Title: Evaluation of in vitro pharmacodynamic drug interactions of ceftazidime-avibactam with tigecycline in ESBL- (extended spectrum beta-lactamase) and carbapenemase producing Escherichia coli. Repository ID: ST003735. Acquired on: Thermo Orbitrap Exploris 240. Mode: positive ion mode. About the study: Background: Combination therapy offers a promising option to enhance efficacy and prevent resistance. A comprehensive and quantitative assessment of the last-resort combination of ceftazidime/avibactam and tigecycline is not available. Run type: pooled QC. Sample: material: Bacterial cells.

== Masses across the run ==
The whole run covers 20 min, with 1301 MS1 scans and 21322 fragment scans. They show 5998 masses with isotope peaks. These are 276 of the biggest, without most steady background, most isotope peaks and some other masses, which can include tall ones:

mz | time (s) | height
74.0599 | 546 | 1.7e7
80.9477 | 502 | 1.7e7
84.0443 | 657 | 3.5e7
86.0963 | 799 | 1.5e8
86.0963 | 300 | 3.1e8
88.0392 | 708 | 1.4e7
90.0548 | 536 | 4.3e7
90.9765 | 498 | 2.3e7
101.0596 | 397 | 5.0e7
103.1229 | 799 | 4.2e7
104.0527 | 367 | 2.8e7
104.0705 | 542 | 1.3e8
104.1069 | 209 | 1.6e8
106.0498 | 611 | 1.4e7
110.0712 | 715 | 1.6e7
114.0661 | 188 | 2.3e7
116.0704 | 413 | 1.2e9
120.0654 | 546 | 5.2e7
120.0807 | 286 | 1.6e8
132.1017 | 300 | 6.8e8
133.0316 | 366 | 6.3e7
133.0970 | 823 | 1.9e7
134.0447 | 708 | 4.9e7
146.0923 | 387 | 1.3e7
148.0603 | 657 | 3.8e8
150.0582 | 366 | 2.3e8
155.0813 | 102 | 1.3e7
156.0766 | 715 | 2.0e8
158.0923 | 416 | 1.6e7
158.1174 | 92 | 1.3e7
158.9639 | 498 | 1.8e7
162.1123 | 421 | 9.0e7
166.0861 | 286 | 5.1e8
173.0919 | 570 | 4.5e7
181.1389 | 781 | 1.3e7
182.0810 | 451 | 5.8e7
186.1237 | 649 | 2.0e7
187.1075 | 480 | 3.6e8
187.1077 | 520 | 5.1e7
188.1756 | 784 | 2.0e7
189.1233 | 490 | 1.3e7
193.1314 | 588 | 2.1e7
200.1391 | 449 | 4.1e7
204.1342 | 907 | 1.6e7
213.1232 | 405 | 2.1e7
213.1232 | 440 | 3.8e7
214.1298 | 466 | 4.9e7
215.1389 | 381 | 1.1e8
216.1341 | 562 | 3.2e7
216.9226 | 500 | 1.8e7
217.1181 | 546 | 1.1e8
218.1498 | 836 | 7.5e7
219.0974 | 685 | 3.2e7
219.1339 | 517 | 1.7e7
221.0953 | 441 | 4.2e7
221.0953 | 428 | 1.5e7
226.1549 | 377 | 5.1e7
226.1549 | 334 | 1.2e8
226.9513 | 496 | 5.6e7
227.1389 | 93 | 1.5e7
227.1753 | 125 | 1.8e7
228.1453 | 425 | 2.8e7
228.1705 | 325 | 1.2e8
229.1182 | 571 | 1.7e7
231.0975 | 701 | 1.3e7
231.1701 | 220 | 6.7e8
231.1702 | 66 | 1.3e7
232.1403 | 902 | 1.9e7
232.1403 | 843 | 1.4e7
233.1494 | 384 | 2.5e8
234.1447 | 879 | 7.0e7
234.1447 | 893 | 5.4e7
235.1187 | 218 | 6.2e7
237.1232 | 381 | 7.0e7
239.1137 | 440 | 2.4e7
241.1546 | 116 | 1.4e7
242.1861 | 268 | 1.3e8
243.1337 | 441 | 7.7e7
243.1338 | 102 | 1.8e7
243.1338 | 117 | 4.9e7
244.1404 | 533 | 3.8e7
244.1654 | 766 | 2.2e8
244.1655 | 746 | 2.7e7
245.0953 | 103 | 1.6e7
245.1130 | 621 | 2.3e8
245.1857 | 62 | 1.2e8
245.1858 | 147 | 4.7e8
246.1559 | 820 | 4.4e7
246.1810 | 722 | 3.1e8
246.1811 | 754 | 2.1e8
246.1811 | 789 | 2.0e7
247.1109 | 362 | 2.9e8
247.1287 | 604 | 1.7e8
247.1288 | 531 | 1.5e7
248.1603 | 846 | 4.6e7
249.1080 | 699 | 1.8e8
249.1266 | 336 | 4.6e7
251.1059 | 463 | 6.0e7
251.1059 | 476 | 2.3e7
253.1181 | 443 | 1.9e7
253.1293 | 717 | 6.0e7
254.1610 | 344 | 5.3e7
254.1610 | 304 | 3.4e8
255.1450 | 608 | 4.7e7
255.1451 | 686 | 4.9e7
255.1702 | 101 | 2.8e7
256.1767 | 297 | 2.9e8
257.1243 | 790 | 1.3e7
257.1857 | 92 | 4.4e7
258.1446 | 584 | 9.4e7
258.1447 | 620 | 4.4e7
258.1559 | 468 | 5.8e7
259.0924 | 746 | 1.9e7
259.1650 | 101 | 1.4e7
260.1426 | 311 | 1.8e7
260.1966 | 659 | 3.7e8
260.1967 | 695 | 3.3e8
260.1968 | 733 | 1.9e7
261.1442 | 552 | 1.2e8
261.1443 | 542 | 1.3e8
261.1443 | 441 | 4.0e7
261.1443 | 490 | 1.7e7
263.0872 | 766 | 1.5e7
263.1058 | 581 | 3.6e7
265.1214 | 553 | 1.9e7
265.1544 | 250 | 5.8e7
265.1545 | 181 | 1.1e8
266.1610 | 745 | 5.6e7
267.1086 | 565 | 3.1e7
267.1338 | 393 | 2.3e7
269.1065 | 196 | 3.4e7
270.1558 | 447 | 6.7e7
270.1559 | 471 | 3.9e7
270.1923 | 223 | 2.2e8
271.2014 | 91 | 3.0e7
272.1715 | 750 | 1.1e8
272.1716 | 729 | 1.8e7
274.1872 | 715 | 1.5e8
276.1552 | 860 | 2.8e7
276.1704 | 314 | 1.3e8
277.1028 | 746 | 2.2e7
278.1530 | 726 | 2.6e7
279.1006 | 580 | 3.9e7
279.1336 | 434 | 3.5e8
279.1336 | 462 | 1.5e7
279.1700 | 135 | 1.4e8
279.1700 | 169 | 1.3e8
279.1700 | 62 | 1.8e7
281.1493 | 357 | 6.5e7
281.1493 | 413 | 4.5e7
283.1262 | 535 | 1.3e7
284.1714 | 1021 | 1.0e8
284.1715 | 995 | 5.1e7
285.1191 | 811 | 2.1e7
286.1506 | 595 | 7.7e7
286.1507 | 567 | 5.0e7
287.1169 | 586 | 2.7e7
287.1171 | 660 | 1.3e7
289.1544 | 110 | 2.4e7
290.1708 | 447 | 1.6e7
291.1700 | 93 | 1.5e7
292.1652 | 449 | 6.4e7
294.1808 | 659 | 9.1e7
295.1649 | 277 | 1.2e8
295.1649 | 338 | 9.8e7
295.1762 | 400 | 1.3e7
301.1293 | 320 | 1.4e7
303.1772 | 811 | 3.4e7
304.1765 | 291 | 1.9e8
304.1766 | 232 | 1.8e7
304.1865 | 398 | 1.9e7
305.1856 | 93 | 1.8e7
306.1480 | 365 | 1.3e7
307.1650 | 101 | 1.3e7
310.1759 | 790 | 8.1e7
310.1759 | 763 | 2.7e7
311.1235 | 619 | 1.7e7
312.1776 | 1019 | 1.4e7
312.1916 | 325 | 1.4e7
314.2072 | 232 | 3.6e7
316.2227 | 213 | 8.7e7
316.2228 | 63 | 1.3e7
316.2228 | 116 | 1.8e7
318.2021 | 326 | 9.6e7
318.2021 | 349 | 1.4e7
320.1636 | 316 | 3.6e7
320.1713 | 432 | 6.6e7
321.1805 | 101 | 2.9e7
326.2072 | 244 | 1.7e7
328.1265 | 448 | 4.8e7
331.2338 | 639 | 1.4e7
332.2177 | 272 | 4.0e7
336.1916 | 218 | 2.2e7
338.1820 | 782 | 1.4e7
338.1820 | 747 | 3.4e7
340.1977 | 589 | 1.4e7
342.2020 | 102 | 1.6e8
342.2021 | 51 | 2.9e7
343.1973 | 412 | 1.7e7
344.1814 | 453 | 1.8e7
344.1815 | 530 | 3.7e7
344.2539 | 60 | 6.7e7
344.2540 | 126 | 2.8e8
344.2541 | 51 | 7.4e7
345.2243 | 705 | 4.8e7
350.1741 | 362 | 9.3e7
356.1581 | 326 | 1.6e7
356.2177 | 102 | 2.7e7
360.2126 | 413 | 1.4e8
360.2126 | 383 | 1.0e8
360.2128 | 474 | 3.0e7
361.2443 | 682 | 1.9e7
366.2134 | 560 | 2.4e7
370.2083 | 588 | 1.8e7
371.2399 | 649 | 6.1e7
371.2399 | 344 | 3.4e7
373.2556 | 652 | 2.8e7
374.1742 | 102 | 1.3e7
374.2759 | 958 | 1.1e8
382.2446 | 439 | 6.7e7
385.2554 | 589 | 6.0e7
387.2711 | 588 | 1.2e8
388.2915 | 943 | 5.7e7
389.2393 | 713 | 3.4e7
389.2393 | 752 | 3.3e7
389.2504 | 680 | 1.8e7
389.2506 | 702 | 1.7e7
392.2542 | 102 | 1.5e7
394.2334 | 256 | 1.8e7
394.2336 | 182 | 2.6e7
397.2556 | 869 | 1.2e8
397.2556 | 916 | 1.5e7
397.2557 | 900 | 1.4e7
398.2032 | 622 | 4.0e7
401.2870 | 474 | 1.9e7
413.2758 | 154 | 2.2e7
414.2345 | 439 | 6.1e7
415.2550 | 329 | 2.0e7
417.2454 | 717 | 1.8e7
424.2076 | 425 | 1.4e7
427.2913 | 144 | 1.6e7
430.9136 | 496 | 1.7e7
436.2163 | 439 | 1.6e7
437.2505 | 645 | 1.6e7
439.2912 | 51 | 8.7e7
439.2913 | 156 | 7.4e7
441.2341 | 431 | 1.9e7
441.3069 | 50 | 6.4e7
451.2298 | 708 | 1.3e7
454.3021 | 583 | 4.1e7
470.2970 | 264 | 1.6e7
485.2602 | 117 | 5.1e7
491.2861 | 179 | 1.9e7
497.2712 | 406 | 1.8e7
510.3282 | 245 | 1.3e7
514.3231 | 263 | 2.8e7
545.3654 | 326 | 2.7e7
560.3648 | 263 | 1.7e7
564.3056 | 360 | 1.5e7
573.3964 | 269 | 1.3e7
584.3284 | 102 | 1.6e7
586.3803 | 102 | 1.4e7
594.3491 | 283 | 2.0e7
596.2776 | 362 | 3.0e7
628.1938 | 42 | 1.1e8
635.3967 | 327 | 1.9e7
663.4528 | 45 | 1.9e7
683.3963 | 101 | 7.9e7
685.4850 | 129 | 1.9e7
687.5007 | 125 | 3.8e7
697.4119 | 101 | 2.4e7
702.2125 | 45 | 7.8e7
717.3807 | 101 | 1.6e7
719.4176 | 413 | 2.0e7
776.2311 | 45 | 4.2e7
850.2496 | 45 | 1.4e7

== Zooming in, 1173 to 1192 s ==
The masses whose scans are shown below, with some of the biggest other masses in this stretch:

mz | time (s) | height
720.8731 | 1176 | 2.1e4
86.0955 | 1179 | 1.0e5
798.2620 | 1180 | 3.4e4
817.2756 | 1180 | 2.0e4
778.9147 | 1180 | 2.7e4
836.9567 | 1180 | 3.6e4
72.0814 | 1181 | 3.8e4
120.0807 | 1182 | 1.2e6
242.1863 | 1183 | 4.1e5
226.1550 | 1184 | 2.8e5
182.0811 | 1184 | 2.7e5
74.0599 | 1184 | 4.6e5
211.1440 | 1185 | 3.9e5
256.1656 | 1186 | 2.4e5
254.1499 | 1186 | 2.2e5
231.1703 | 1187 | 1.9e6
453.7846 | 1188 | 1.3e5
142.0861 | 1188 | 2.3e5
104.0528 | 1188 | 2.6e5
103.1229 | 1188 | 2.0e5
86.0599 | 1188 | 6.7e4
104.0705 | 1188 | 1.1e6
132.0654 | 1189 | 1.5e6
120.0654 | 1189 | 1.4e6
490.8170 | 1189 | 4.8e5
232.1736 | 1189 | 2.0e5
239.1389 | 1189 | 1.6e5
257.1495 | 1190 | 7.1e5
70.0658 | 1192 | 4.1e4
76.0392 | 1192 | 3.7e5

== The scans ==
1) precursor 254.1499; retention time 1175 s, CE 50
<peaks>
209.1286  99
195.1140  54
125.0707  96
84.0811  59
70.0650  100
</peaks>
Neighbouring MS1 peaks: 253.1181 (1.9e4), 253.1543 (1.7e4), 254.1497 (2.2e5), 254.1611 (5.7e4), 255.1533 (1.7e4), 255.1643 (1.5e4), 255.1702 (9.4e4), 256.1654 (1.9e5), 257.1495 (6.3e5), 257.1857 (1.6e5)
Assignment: Fragments: 209.1286 C11H17N2O2+, 125.0707 C6H9N2O+, 84.0811 C5H10N+, 70.0650 C4H8N+. Ion formula C12H20N3O3+; adduct and structure open. Estimated probability 0.92. Likely class: Carboxylic acids and derivatives.

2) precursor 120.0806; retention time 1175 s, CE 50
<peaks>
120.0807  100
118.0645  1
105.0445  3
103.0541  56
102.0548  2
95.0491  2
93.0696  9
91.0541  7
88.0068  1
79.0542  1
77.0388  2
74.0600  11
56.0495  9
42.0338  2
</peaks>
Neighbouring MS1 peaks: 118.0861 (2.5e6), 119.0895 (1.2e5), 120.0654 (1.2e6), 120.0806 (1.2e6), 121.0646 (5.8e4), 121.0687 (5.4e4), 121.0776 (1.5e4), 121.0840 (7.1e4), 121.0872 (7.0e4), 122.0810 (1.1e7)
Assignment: Ion formula C8H10N+; adduct and structure open. Possibly formed in the source. Estimated probability 1.00.

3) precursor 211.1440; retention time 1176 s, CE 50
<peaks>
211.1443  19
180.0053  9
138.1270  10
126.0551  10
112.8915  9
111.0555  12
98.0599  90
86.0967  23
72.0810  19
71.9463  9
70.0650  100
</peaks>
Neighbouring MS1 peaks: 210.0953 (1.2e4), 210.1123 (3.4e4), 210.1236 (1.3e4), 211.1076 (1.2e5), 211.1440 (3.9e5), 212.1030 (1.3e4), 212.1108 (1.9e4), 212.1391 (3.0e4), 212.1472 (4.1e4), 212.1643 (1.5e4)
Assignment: Assigned product ions: 98.0599 C5H8NO+, 70.0650 C4H8N+. Ion formula C11H19N2O2+; adduct and structure open. Estimated probability 1.00.

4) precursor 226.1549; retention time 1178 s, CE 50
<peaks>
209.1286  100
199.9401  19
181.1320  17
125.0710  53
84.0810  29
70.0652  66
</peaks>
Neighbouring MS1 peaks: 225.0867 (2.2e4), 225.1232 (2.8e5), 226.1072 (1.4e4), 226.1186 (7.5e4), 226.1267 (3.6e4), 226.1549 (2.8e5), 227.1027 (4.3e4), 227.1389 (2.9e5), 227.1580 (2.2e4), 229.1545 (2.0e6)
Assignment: Fragment formulas: 209.1286 C11H17N2O2+, 70.0652 C4H8N+. Ion C11H20N3O2+, likely [M+H]+ of C11H19N3O2; structure open. Estimated probability 0.81.

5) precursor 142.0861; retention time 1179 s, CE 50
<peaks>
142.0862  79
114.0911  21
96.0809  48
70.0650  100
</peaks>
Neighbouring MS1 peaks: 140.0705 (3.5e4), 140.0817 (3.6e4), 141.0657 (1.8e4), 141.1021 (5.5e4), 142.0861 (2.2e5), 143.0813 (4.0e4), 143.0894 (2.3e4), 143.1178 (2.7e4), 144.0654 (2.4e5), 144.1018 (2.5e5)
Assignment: Peaks explained: 114.0911 C6H12NO+, 96.0809 C6H10N+, 70.0650 C4H8N+. Ion formula C7H12NO2+; adduct and structure open. Estimated probability 1.00.
Candidates for C7H11NO2 [M+H]+, with the chance of each:
  CC1OC(=O)C2CCCN12, p=0.18
  none of these, p=0.82

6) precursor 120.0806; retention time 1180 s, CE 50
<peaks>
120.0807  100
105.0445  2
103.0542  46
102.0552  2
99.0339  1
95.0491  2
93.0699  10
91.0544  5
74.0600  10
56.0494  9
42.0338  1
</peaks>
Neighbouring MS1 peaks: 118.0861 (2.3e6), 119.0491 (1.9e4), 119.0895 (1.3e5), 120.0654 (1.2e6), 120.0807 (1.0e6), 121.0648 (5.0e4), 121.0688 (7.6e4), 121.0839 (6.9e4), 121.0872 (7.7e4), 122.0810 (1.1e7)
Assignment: Assigned product ions: 103.0542 C8H7+, 93.0699 C7H9+, 91.0544 C7H7+, 56.0494 C3H6N+. Ion formula C8H10N+; adduct and structure open. Possibly formed in the source. Estimated probability 1.00.

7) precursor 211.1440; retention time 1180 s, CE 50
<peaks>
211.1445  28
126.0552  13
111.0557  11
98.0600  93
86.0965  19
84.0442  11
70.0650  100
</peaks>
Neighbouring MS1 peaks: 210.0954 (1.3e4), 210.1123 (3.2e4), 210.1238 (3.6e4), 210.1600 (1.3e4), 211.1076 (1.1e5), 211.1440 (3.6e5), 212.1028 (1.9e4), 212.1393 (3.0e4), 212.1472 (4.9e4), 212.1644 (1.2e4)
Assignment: Fragment formulas: 98.0600 C5H8NO+, 70.0650 C4H8N+. Ion formula C11H19N2O2+; adduct and structure open. Estimated probability 1.00. Likely class: Carboxylic acids and derivatives.

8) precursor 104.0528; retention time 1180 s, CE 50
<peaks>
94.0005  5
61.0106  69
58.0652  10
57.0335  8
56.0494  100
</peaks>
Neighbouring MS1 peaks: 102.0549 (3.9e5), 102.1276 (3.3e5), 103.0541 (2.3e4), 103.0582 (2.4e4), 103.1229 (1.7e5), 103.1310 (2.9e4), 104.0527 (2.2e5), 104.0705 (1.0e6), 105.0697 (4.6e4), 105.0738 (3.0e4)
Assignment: Fragments: 61.0106 C2H5S+, 58.0652 C3H8N+, 56.0494 C3H6N+. Ion C4H10NS+, likely [M+H]+ of C4H9NS; structure open. Estimated probability 0.94.
Candidates for C4H9NS [M+H]+, with the chance of each:
  CSCCC=N (in silico), p=0.17
  1-(methylsulfanylmethyl)aziridine, CSCN1CC1, p=0.10
  N-(methylsulfanylmethyl)ethenamine, C=CNCSC, p=0.05
  none of these, p=0.68

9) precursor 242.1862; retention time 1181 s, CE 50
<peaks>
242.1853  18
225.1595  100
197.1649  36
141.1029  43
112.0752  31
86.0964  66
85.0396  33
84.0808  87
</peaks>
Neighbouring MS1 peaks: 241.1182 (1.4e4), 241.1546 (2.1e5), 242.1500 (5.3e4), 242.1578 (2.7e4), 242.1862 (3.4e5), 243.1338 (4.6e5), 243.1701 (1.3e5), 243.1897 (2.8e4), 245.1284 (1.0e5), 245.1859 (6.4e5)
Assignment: Peaks explained: 225.1595 C12H21N2O2+, 86.0964 C5H12N+, 84.0808 C5H10N+. Ion formula C12H24N3O2+; adduct and structure open. Estimated probability 0.98.

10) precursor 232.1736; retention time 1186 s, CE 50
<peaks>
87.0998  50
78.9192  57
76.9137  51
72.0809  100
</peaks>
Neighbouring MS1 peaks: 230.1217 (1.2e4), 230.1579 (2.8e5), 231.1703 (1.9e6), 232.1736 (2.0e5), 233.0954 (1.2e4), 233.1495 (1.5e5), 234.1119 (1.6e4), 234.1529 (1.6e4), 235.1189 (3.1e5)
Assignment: Ion formula C11H23N2O3+; adduct and structure open. The selected precursor is its M+1 isotope peak.

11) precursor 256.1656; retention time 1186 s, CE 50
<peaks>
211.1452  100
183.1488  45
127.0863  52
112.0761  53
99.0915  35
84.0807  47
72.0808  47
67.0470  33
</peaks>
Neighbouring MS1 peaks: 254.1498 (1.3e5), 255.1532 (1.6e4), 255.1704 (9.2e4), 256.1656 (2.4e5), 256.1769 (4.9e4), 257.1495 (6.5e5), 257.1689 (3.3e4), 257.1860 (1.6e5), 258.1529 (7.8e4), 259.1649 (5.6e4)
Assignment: Precursor loses CH3NO to 211.1452. Ion formula C12H22N3O3+; adduct and structure open. Estimated probability 0.99.

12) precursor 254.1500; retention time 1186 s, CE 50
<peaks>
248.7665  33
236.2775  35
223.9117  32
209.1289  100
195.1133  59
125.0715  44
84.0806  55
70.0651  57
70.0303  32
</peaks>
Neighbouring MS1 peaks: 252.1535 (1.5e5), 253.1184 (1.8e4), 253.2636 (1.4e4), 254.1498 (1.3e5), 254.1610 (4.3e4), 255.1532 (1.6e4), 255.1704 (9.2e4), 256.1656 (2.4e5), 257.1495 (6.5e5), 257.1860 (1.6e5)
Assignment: Precursor loses CH3NO to 209.1289. Assigned product ions: 209.1289 C11H17N2O2+, 195.1133 C10H15N2O2+, 125.0715 C6H9N2O+, 84.0806 C5H10N+, 70.0651 C4H8N+. Tentative composition C12H20N3O3+. Estimated probability 0.70.

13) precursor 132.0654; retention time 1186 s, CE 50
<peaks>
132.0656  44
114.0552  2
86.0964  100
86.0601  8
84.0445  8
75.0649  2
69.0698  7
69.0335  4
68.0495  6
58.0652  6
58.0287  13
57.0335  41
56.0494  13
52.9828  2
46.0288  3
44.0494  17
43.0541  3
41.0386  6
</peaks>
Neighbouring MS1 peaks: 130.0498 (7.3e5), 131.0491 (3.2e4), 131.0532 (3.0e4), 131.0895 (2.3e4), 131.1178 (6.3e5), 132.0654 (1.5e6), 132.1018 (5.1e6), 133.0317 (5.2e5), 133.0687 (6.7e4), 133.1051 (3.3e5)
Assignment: Precursor loses C2H5NO2 to 57.0335. Assigned product ions: 57.0335 C3H5O+, 56.0494 C3H6N+, 44.0494 C2H6N+. Ion formula C5H10NO3+; adduct and structure open. The spectrum may be mixed.

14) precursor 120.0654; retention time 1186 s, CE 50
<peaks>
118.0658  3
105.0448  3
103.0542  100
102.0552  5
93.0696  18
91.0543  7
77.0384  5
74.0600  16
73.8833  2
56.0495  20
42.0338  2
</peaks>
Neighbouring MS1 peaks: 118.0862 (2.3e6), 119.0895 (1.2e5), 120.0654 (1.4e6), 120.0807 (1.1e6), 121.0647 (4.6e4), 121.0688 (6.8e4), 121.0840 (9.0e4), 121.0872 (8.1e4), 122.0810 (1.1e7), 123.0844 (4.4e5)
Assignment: Precursor loses CH2O2 to 74.0600, CH2O2 + H2O to 56.0495. Assigned ions: 102.0552 C4H8NO2+, 74.0600 C3H8NO+, 56.0495 C3H6N+. Ion formula C4H10NO3+; adduct and structure open.

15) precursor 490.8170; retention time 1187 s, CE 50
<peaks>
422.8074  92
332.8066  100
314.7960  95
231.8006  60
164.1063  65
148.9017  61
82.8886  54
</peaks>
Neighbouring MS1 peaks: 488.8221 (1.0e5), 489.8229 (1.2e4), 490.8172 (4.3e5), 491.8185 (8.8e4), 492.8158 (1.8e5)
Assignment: Reads as inorganic or metal-containing ion. Estimated probability 0.65.

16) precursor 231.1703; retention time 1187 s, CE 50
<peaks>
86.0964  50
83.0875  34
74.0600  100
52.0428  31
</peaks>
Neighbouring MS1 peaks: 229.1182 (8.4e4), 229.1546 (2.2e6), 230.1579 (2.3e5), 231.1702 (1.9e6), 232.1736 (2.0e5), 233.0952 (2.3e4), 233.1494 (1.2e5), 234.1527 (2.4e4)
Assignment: Fragments: 86.0964 C5H12N+, 74.0600 C3H8NO+. Tentative composition C11H23N2O3+. Estimated probability 0.88.
Candidates for C11H22N2O3 [M+H]+, with the chance of each:
  Leucylvaline, CC(C)CC(N)C(=O)NC(C(=O)O)C(C)C, p=0.14
  none of these, p=0.86

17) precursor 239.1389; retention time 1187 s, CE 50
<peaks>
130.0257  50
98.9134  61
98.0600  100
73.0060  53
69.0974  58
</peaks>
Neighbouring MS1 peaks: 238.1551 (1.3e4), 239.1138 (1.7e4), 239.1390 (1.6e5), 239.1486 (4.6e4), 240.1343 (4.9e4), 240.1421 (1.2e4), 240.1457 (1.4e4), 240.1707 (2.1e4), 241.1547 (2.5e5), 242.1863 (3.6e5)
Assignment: Tentative composition C12H19N2O3+. Much of the strong signal is not assigned to this ion.

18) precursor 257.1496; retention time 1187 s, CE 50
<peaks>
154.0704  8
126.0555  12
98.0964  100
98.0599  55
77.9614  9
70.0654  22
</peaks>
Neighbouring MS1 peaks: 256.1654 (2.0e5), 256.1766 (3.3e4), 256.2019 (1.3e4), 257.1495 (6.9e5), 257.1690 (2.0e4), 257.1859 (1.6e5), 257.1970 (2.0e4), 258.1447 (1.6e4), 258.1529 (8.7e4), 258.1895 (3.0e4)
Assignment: Peaks explained: 98.0964 C6H12N+, 98.0599 C5H8NO+. Ion C12H21N2O4+, likely [M+H]+ of C12H20N2O4; structure open. Estimated probability 0.75.
Candidates for C12H20N2O4 [M+H]+, with the chance of each:
  CCC(C)C(NC(=O)CN1CCCC1=O)C(=O)O, p=0.10
  CC(C)CC(NC(=O)C1CCCN1C=O)C(=O)O (in silico), p=0.06
  CCC(C)C(NC(=O)C1CCCN1C=O)C(=O)O (in silico), p=0.05
  CC(C)CC(NC(=O)CN1CCCC1=O)C(=O)O, p=0.03
  none of these, p=0.76

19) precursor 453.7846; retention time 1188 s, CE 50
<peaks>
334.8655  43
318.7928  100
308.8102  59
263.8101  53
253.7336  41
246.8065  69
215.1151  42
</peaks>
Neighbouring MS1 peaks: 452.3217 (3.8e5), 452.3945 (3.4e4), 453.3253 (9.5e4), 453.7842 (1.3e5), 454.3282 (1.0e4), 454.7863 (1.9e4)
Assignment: Reads as inorganic or metal-containing ion. Estimated probability 0.65.

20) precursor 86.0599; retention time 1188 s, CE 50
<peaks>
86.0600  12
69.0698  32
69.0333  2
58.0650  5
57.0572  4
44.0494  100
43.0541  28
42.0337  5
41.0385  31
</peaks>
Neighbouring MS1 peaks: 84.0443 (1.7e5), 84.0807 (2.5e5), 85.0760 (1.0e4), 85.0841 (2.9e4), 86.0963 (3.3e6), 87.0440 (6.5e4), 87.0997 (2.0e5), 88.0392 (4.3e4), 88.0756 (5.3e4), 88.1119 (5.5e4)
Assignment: Precursor loses C2H2O to 44.0494, CH3NO to 41.0385. Assigned product ions: 58.0650 C3H8N+, 44.0494 C2H6N+, 43.0541 C3H7+, 42.0337 C2H4N+, 41.0385 C3H5+. Ion C4H8NO+, likely [M+H]+ of C4H7NO; structure open. Estimated probability 0.90. The spectrum may be mixed.
Candidates for C4H7NO [M+H]+, with the chance of each:
  pyrrolidin-3-one, O=C1CCNC1, p=0.10
  2-methylazetidin-3-one, CC1NCC1=O, p=0.03
  none of these, p=0.87

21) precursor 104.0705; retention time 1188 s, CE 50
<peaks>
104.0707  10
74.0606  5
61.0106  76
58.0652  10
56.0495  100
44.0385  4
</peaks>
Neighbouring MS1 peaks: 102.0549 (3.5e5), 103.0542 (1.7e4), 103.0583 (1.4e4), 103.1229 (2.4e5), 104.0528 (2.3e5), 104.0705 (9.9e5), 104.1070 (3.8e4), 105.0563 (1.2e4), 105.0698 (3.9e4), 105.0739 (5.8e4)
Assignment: Precursor loses CH2O2 to 58.0652. Assigned ions: 74.0606 C3H8NO+, 58.0652 C3H8N+, 56.0495 C3H6N+. Ion C4H10NO2+, likely [M+H]+ of C4H9NO2; structure open. Estimated probability 0.86.
Candidates for C4H9NO2 [M+H]+, with the chance of each:
  (3-aminooxetan-3-yl)methanol, NC1(CO)COC1, p=0.11
  none of these, p=0.89

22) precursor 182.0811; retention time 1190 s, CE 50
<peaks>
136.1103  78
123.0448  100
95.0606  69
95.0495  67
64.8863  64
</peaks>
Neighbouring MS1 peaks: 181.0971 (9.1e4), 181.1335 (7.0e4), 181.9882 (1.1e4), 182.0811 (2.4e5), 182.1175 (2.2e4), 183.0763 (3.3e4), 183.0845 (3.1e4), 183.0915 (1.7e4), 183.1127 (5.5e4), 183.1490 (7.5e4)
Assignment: Assigned ions: 123.0448 C7H7O2+, 95.0495 C6H7O+. Ion formula C9H12NO3+; adduct and structure open. Much of the strong signal is not assigned to this ion.

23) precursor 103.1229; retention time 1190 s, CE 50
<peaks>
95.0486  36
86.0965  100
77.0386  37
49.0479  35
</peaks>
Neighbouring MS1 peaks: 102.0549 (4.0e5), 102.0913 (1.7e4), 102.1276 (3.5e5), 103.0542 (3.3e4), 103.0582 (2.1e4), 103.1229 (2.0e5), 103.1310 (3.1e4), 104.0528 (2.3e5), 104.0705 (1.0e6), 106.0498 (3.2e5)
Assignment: Precursor loses NH3 to 86.0965. Ion C5H15N2+, likely [M+H]+ of C5H14N2; structure open.

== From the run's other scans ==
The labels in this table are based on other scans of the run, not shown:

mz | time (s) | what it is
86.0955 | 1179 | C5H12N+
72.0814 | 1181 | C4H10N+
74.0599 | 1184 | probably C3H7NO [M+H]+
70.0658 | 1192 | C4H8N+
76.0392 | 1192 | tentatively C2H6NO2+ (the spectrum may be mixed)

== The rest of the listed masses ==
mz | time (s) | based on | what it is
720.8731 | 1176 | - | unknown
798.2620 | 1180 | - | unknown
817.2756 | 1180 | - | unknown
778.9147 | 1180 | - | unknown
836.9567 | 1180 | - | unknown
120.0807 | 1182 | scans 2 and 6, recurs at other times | C8H10N+ (perhaps background, or a peak's tail)
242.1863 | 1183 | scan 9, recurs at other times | C12H24N3O2+ (perhaps background, or a peak's tail)
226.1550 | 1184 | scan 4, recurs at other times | probably C11H19N3O2 [M+H]+ (perhaps background, or a peak's tail)
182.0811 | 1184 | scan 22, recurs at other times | probably C9H12NO3+ (the spectrum may be mixed) (perhaps background, or a peak's tail)
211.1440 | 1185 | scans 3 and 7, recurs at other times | C11H19N2O2+ (perhaps background, or a peak's tail)
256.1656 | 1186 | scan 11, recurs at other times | C12H22N3O3+ (perhaps background, or a peak's tail)
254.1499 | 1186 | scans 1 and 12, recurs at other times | C12H20N3O3+ (perhaps background, or a peak's tail)
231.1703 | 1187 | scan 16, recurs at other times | tentatively C11H23N2O3+ (perhaps background, or a peak's tail)
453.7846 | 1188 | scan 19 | probably an inorganic or metal-containing ion
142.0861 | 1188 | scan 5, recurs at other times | C7H12NO2+ (perhaps background, or a peak's tail)
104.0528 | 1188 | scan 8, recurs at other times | probably C4H9NS [M+H]+ (perhaps background, or a peak's tail)
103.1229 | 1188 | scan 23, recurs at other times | probably C5H14N2 [M+H]+ (perhaps background, or a peak's tail)
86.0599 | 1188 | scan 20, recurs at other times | probably C4H7NO [M+H]+ (the spectrum may be mixed) (perhaps background, or a peak's tail)
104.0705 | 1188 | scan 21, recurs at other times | probably C4H9NO2 [M+H]+ (perhaps background, or a peak's tail)
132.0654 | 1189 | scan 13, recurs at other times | probably C5H10NO3+ (the spectrum may be mixed) (perhaps background, or a peak's tail)
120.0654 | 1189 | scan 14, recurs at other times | probably C4H10NO3+ (perhaps background, or a peak's tail)
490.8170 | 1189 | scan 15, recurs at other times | probably an inorganic or metal-containing ion (perhaps background, or a peak's tail)
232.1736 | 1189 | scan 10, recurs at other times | perhaps an isotope peak of C11H23N2O3+ (perhaps background, or a peak's tail)
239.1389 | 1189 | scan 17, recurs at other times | tentatively C12H19N2O3+ (the spectrum may be mixed) (perhaps background, or a peak's tail)
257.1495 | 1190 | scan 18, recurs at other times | probably C12H20N2O4 [M+H]+ (perhaps background, or a peak's tail)